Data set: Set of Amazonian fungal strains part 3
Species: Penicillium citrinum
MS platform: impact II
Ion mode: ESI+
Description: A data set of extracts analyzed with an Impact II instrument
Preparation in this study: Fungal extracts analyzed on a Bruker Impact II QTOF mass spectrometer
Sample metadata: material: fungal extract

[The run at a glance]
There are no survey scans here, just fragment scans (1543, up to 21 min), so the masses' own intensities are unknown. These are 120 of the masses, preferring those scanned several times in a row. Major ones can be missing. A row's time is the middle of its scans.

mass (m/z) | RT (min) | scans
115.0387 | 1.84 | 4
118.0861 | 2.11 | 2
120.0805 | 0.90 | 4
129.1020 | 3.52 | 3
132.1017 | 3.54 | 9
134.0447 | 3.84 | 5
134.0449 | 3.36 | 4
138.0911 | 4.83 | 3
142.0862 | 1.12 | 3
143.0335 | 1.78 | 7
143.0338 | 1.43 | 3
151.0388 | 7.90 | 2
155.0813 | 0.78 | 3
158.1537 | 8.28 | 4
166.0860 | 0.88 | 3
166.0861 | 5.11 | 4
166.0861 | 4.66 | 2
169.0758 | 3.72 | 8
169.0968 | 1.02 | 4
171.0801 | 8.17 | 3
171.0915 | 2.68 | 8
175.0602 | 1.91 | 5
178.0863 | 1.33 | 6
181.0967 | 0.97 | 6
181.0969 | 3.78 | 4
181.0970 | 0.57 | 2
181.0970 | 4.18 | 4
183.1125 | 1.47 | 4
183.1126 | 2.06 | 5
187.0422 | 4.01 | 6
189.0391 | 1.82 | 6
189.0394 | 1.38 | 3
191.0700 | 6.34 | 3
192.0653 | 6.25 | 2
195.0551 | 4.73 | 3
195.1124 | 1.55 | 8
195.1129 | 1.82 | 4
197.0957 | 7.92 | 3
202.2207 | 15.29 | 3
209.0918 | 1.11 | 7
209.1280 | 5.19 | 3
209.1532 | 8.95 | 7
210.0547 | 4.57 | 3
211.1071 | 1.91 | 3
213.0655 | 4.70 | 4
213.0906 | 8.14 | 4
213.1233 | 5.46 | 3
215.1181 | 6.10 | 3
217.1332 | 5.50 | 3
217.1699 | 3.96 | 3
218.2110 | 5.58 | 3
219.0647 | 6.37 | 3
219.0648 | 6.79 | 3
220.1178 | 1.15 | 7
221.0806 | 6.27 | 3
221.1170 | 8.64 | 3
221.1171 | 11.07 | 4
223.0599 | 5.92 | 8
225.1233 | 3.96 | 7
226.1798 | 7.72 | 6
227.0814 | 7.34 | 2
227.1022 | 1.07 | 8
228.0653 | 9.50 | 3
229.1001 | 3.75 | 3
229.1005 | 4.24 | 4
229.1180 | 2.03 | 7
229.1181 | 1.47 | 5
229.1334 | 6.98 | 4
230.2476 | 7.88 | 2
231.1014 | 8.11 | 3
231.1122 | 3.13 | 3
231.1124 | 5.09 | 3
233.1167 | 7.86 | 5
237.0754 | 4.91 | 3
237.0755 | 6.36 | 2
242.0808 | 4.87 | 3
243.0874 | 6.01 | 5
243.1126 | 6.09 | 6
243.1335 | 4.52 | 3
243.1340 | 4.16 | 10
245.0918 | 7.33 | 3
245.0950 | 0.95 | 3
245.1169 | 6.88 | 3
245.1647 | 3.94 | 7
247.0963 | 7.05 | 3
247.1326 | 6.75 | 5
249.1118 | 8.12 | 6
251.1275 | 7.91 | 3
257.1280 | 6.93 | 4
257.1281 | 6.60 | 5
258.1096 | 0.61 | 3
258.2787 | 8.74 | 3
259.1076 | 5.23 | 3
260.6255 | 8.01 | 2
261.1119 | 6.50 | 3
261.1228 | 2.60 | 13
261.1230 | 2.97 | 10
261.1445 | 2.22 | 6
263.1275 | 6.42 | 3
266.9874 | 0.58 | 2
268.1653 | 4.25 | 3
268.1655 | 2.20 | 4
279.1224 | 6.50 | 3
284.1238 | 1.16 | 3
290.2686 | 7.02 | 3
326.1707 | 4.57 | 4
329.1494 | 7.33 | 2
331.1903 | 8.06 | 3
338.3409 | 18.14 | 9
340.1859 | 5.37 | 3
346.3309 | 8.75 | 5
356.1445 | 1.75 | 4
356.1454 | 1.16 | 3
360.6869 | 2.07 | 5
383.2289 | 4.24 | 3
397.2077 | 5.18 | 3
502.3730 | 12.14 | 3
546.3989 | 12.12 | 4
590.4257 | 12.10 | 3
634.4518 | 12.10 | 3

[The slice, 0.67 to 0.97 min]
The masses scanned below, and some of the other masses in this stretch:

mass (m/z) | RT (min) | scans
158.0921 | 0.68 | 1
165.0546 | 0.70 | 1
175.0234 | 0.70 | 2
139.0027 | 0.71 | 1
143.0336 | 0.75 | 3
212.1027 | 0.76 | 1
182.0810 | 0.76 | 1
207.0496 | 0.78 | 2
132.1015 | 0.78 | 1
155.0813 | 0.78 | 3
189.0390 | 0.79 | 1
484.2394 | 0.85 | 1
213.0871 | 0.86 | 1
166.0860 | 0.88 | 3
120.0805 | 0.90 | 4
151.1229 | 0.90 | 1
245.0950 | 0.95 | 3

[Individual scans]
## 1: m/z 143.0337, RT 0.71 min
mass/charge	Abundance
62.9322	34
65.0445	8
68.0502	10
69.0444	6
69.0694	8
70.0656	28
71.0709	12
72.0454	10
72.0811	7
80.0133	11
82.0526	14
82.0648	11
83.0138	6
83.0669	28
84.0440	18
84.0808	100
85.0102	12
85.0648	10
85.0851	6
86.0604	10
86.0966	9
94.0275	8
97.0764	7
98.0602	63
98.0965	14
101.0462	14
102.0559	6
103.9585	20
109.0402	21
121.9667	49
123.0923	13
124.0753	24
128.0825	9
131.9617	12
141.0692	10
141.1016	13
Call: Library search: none. Formula: undetermined. Low-mass fragments fit 83.0138 C4H3O2+, 80.0133 C4H2NO+, 69.0444 C3H5N2+.

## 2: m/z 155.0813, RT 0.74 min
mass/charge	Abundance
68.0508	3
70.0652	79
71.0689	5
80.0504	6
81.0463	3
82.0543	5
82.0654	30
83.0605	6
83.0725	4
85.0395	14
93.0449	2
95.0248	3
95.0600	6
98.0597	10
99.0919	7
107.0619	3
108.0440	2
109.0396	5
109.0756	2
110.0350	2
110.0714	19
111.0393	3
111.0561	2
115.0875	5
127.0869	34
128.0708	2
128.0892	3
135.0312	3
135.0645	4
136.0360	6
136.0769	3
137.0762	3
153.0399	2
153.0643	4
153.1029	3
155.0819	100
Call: Fragments: 127.0869 C6H11N2O+, 82.0654 C5H8N+, 70.0652 C4H8N+. Likely Cyclo-prolylglycine, O=C1NCC(=O)N2CCCC12 or a close isomer (C7H10N2O2, [M+H]+). (p = 0.82)

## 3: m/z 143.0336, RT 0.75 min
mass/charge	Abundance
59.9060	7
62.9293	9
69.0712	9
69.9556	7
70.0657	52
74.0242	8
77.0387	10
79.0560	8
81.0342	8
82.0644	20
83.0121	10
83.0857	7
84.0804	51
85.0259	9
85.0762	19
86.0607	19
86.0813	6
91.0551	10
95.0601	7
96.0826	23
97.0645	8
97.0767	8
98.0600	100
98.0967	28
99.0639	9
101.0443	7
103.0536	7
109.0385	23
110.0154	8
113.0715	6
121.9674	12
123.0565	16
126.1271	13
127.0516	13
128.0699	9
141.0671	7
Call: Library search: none. Formula: undetermined. Neutral losses: C2H4O2 to 83.0121. Low-mass fragments fit 83.0121 C4H3O2+, 81.0342 C5H5O+, 77.0387 C6H5+, 74.0242 C2H4NO2+.

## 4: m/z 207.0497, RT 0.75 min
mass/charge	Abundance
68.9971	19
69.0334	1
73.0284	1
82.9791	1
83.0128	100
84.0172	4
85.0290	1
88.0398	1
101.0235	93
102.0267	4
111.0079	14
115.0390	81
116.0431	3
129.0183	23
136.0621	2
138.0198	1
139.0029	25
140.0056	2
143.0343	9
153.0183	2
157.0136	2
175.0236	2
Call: Peaks explained: 129.0183 C5H5O4+, 115.0390 C5H7O3+, 111.0079 C5H3O3+, 101.0235 C4H5O3+, 83.0128 C4H3O2+, 68.9971 C3HO2+. Likely formula C7H10O7 ([M+H]+, ion C7H11O7+). (p = 0.99) Likely class: Carboxylic acids and derivatives.

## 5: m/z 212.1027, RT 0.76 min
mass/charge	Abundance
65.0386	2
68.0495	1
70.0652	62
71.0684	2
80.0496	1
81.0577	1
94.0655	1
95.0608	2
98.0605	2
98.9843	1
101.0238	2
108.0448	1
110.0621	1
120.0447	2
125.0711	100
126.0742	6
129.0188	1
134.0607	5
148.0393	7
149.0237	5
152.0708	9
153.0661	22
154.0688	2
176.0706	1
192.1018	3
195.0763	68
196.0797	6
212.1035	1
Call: Fragments: 195.0763 C9H11N2O3+, 153.0661 C7H9N2O2+, 125.0711 C6H9N2O+, 70.0652 C4H8N+. Likely formula C9H13N3O3 ([M+H]+, ion C9H14N3O3+). (p = 0.96). Likely class: Carboxylic acids and derivatives.
Chance of each structure for C9H13N3O3 [M+H]+:
  NC(=O)CC1NC(=O)C2CCCN2C1=O (in silico) (0.12)
  not listed (0.88)

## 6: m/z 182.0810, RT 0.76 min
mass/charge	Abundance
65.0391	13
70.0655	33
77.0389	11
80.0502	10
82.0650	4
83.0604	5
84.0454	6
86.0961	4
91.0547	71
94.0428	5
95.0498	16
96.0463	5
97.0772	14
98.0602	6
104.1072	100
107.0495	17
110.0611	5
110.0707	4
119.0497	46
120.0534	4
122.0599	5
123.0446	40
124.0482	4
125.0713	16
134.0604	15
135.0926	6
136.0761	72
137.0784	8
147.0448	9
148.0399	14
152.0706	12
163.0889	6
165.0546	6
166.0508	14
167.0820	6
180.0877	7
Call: Fragments: 136.0761 C8H10NO+, 91.0547 C7H7+. Composition C9H12NO3+; not identified further. (p = 1.00)

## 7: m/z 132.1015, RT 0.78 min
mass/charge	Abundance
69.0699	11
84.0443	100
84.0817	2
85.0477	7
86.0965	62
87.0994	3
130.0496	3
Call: Assigned ions: 86.0965 C5H12N+, 84.0443 C4H6NO+, 69.0699 C5H9+. Likely formula C6H13NO2 ([M+H]+, ion C6H14NO2+). (p = 1.00). Likely class: Carboxylic acids and derivatives.
Chance of each structure for C6H13NO2 [M+H]+:
  Isoleucine, CCC(C)C(N)C(=O)O (0.06)
  Leucine, CC(C)CC(N)C(=O)O (0.06)
  not listed (0.88)

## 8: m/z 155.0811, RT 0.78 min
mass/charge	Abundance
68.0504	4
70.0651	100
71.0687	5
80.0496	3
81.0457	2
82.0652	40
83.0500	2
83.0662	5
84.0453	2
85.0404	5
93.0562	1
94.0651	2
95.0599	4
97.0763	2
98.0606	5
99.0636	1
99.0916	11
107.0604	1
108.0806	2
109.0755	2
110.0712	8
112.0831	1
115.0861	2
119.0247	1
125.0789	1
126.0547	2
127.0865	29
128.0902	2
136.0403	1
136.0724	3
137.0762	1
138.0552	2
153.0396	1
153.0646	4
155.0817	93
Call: Peaks explained: 82.0652 C5H8N+, 70.0651 C4H8N+. Likely Cyclo-prolylglycine, O=C1NCC(=O)N2CCCC12 or a close isomer (C7H10N2O2, [M+H]+). (p = 0.88) Likely class: Carboxylic acids and derivatives.

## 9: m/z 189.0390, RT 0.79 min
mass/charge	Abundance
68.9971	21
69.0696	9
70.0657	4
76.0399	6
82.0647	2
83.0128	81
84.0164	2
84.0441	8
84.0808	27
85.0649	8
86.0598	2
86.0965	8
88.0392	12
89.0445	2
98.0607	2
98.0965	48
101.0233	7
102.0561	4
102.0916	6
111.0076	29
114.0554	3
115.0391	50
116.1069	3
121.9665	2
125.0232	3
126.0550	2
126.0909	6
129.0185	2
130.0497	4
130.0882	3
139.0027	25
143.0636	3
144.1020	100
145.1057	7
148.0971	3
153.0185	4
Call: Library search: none. Formula: undetermined. Neutral losses: C2H2O3 to 115.0391. Low-mass fragments fit 115.0391 C5H7O3+, 111.0076 C5H3O3+, 101.0233 C4H5O3+, 84.0441 C4H6NO+, 83.0128 C4H3O2+.

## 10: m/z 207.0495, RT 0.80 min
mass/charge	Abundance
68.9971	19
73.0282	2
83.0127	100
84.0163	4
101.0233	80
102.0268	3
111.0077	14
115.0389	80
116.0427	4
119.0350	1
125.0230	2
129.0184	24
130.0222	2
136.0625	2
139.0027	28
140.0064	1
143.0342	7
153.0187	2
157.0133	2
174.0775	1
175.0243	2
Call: Fragment formulas: 129.0184 C5H5O4+, 115.0389 C5H7O3+, 101.0233 C4H5O3+, 83.0127 C4H3O2+. Likely formula C7H10O7 ([M+H]+, ion C7H11O7+). (p = 0.99) Likely class: Carboxylic acids and derivatives.

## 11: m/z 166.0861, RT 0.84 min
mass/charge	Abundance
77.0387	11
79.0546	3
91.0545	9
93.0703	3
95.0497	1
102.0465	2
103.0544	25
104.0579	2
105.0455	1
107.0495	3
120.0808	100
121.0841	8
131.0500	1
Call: Peaks explained: 120.0808 C8H10N+, 103.0544 C8H7+, 91.0545 C7H7+, 77.0387 C6H5+. Putatively Phenylalanine (C9H11NO2, [M+H]+): c1ccc(CC(N)C(=O)O)cc1

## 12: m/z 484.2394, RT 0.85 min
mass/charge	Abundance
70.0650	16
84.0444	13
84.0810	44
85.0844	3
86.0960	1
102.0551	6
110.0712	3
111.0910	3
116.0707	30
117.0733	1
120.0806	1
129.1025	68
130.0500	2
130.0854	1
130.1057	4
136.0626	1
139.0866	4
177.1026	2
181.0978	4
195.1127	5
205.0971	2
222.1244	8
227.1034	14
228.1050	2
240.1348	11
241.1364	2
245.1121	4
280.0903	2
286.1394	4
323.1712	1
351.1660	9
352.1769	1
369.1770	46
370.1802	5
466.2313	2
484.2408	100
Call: Fragment formulas: 369.1770 C16H25N4O6+, 129.1025 C6H13N2O+, 116.0707 C5H10NO2+, 84.0810 C5H10N+. Likely formula C21H33N5O8 ([M+H]+, ion C21H34N5O8+). (p = 0.84).
Chance of each structure:
  NCCCCC(NC(=O)C1CCC(=O)N1)C(=O)NC(CCC(=O)O)C(=O)N1CCCC1C(=O)O as [M+H]+ (in silico) (0.07)
  NCCCCC(NC(=O)C(N)CCC(=O)O)C(=O)NC(CCC(=O)O)C(=O)N1CCCC1C(=O)O as [M+H-H2O]+ (in silico) (0.05)
  not listed (0.88)

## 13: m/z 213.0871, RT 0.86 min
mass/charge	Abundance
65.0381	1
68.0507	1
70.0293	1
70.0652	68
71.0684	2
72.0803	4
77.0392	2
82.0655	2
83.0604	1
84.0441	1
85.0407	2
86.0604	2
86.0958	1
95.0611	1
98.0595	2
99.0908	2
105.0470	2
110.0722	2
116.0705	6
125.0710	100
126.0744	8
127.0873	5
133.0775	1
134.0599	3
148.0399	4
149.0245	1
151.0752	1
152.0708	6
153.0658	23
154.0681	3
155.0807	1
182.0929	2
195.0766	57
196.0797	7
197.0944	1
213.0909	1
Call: Fragment formulas: 195.0766 C9H11N2O3+, 153.0658 C7H9N2O2+, 125.0710 C6H9N2O+, 70.0652 C4H8N+. [M+H]+ of C9H12N2O4; a weak lead is O=C(O)CC1NC(=O)C2CCCN2C1=O or something close to it. (p = 0.54)

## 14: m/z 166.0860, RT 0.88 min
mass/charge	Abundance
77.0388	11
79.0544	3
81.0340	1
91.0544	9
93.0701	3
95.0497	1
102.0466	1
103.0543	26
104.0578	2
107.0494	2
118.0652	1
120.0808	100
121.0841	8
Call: Losses: CH2O2 (formic acid (or H2O + CO)) to 120.0808, C2H5NO2 (glycine) to 91.0544. Characteristic ions: 120.0808 phenylalanine immonium, 91.0544 benzyl/tropylium, 77.0388 phenyl. C9H11NO2, seen as [M+H]+. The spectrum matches Phenylalanine, c1ccccc1CC(N)C(=O)O (MSI level 2). A positional isomer or stereoisomer could give the same spectrum.

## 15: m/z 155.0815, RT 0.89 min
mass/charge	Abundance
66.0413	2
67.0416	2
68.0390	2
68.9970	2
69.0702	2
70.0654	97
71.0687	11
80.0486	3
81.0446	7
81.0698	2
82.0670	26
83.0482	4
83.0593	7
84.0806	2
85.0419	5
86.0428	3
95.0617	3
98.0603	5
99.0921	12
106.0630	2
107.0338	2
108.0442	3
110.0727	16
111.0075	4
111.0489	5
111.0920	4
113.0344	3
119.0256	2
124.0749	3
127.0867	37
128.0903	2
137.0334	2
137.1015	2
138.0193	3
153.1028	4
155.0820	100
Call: Assigned product ions: 127.0867 C6H11N2O+, 70.0654 C4H8N+. Likely Cyclo-prolylglycine, O=C1NCC(=O)N2CCCC12 or a close isomer (C7H10N2O2, [M+H]+). (p = 0.85)

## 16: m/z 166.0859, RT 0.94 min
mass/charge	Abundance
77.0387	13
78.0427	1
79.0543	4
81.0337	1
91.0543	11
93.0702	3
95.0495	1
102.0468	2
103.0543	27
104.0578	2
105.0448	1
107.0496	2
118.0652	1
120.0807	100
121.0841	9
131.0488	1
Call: Assigned ions: 120.0807 C8H10N+, 103.0543 C8H7+. Level 2: Phenylalanine | C9H11NO2 | [M+H]+ | NC(Cc1ccccc1)C(=O)O. (Organic acids and derivatives / Carboxylic acids and derivatives)

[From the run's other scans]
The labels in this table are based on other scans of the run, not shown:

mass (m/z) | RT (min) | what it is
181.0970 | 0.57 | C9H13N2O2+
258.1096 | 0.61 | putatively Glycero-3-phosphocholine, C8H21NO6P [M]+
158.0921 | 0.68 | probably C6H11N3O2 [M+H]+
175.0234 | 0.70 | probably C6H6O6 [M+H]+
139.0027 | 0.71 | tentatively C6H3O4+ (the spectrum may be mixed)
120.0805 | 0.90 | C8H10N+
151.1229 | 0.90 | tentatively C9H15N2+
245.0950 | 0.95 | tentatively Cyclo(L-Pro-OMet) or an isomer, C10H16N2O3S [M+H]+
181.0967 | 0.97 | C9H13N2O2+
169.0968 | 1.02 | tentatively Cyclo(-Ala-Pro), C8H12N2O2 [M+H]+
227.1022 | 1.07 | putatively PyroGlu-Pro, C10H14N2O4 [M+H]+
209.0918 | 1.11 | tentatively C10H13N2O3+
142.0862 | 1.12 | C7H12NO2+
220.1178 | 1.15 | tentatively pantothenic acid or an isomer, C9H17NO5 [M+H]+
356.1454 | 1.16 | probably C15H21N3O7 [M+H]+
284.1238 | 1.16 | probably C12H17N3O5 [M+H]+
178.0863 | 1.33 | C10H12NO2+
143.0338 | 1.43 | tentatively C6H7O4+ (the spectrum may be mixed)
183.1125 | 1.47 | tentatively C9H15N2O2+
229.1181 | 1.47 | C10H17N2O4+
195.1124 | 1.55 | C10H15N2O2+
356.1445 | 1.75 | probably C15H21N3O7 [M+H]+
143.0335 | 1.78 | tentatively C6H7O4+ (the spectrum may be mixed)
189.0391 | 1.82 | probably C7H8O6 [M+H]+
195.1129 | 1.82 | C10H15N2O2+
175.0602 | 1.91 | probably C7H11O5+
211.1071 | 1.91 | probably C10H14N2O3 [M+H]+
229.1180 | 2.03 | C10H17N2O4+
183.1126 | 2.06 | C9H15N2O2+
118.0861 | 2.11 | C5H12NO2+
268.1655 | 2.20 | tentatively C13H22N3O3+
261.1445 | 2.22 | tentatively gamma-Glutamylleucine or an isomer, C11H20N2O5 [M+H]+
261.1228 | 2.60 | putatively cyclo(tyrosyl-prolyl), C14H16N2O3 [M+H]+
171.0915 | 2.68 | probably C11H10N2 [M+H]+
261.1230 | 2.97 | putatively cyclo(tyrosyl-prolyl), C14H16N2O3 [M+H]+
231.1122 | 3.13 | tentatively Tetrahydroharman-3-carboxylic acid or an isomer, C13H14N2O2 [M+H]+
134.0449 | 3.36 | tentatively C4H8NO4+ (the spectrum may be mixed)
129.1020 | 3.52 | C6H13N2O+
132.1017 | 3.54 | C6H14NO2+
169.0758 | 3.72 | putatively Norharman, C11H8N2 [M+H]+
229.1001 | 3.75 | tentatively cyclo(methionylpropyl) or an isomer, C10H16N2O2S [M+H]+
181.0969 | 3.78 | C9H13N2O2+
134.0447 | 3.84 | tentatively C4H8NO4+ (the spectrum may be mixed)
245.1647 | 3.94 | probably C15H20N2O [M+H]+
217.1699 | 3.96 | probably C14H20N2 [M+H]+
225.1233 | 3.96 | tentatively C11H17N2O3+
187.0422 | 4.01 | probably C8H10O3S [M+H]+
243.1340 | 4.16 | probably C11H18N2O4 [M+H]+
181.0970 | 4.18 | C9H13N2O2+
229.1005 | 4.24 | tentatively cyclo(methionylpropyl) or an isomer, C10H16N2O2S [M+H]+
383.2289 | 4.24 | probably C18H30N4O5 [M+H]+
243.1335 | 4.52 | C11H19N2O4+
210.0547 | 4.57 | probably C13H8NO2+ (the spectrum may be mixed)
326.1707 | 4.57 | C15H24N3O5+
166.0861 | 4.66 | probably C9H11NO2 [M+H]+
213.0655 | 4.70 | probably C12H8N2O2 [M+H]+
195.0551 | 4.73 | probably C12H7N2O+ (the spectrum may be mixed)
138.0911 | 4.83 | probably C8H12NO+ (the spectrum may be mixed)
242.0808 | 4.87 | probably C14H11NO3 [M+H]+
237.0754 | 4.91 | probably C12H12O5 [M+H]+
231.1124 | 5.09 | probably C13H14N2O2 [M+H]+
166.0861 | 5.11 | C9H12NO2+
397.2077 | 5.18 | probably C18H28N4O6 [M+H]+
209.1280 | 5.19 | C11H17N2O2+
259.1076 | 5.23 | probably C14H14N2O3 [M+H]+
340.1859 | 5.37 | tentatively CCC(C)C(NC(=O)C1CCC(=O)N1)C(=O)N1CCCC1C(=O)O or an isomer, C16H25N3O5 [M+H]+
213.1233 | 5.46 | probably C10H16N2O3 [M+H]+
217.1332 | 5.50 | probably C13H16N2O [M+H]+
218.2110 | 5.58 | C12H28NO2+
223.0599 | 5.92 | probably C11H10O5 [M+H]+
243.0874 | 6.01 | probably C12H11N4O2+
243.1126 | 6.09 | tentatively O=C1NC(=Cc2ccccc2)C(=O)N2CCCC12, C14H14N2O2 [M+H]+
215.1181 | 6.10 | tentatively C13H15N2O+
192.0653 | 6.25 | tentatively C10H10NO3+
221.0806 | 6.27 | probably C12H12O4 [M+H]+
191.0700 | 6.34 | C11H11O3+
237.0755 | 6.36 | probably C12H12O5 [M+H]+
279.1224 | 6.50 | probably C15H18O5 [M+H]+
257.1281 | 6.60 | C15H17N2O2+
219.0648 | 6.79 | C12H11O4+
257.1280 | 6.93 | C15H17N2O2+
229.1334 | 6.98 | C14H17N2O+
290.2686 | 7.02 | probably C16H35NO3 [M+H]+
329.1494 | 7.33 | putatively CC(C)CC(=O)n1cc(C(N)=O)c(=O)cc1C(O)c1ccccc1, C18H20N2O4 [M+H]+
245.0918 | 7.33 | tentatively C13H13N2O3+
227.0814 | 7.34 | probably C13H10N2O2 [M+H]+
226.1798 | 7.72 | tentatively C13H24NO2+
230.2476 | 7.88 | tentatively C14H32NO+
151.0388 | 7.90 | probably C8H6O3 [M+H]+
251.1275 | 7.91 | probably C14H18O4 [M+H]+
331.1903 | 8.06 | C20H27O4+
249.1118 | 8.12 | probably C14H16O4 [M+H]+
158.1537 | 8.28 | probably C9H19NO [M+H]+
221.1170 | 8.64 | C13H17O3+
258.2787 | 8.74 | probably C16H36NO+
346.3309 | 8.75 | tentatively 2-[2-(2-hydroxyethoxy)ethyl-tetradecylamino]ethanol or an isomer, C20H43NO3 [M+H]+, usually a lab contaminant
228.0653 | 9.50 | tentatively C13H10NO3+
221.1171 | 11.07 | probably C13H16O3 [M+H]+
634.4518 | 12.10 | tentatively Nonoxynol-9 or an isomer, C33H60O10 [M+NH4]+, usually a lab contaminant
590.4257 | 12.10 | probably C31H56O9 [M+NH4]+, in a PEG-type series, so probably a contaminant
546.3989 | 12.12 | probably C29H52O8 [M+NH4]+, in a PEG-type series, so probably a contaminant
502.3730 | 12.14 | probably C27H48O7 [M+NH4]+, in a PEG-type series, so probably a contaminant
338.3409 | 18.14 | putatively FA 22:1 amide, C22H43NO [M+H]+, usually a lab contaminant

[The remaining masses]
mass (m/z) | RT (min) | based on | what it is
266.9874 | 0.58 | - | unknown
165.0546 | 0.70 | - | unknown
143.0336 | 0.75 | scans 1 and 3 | unknown
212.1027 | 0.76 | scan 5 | probably C9H13N3O3 [M+H]+
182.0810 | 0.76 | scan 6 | C9H12NO3+
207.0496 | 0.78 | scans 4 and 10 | probably C7H10O7 [M+H]+
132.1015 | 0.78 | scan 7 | probably C6H13NO2 [M+H]+
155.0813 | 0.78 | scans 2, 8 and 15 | likely Cyclo-prolylglycine or an isomer, C7H10N2O2 [M+H]+
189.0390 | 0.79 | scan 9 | unknown
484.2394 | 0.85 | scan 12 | probably C21H33N5O8 [M+H]+
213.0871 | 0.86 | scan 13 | tentatively O=C(O)CC1NC(=O)C2CCCN2C1=O or an isomer, C9H12N2O4 [M+H]+
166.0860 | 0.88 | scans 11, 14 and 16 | putatively Phenylalanine, C9H11NO2 [M+H]+
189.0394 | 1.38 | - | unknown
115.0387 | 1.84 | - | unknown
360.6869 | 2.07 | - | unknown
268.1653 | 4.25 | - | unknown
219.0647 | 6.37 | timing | probably [M+H-H2O]+ of the molecule that gives 237.0755 (C12H12O5)
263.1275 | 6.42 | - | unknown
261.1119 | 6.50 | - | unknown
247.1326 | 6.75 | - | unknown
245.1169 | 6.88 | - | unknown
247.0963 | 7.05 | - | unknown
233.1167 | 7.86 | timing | probably [M+H-H2O]+ of the molecule that gives 251.1275 (C14H18O4)
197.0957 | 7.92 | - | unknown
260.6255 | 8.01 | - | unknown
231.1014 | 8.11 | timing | probably [M+H-H2O]+ of the molecule that gives 249.1118 (C14H16O4)
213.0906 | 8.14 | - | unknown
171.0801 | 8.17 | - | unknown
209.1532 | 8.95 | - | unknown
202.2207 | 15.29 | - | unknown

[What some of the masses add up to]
- At 6.36 min, 2 masses probably come from one molecule, C12H12O5: 237.0755 [M+H]+ and 219.0647 [M+H-H2O]+.
- At 7.91 min, 2 masses probably come from one molecule, C14H18O4: 251.1275 [M+H]+ and 233.1167 [M+H-H2O]+.
- At 8.12 min, 2 masses probably come from one molecule, C14H16O4: 249.1118 [M+H]+ and 231.1014 [M+H-H2O]+.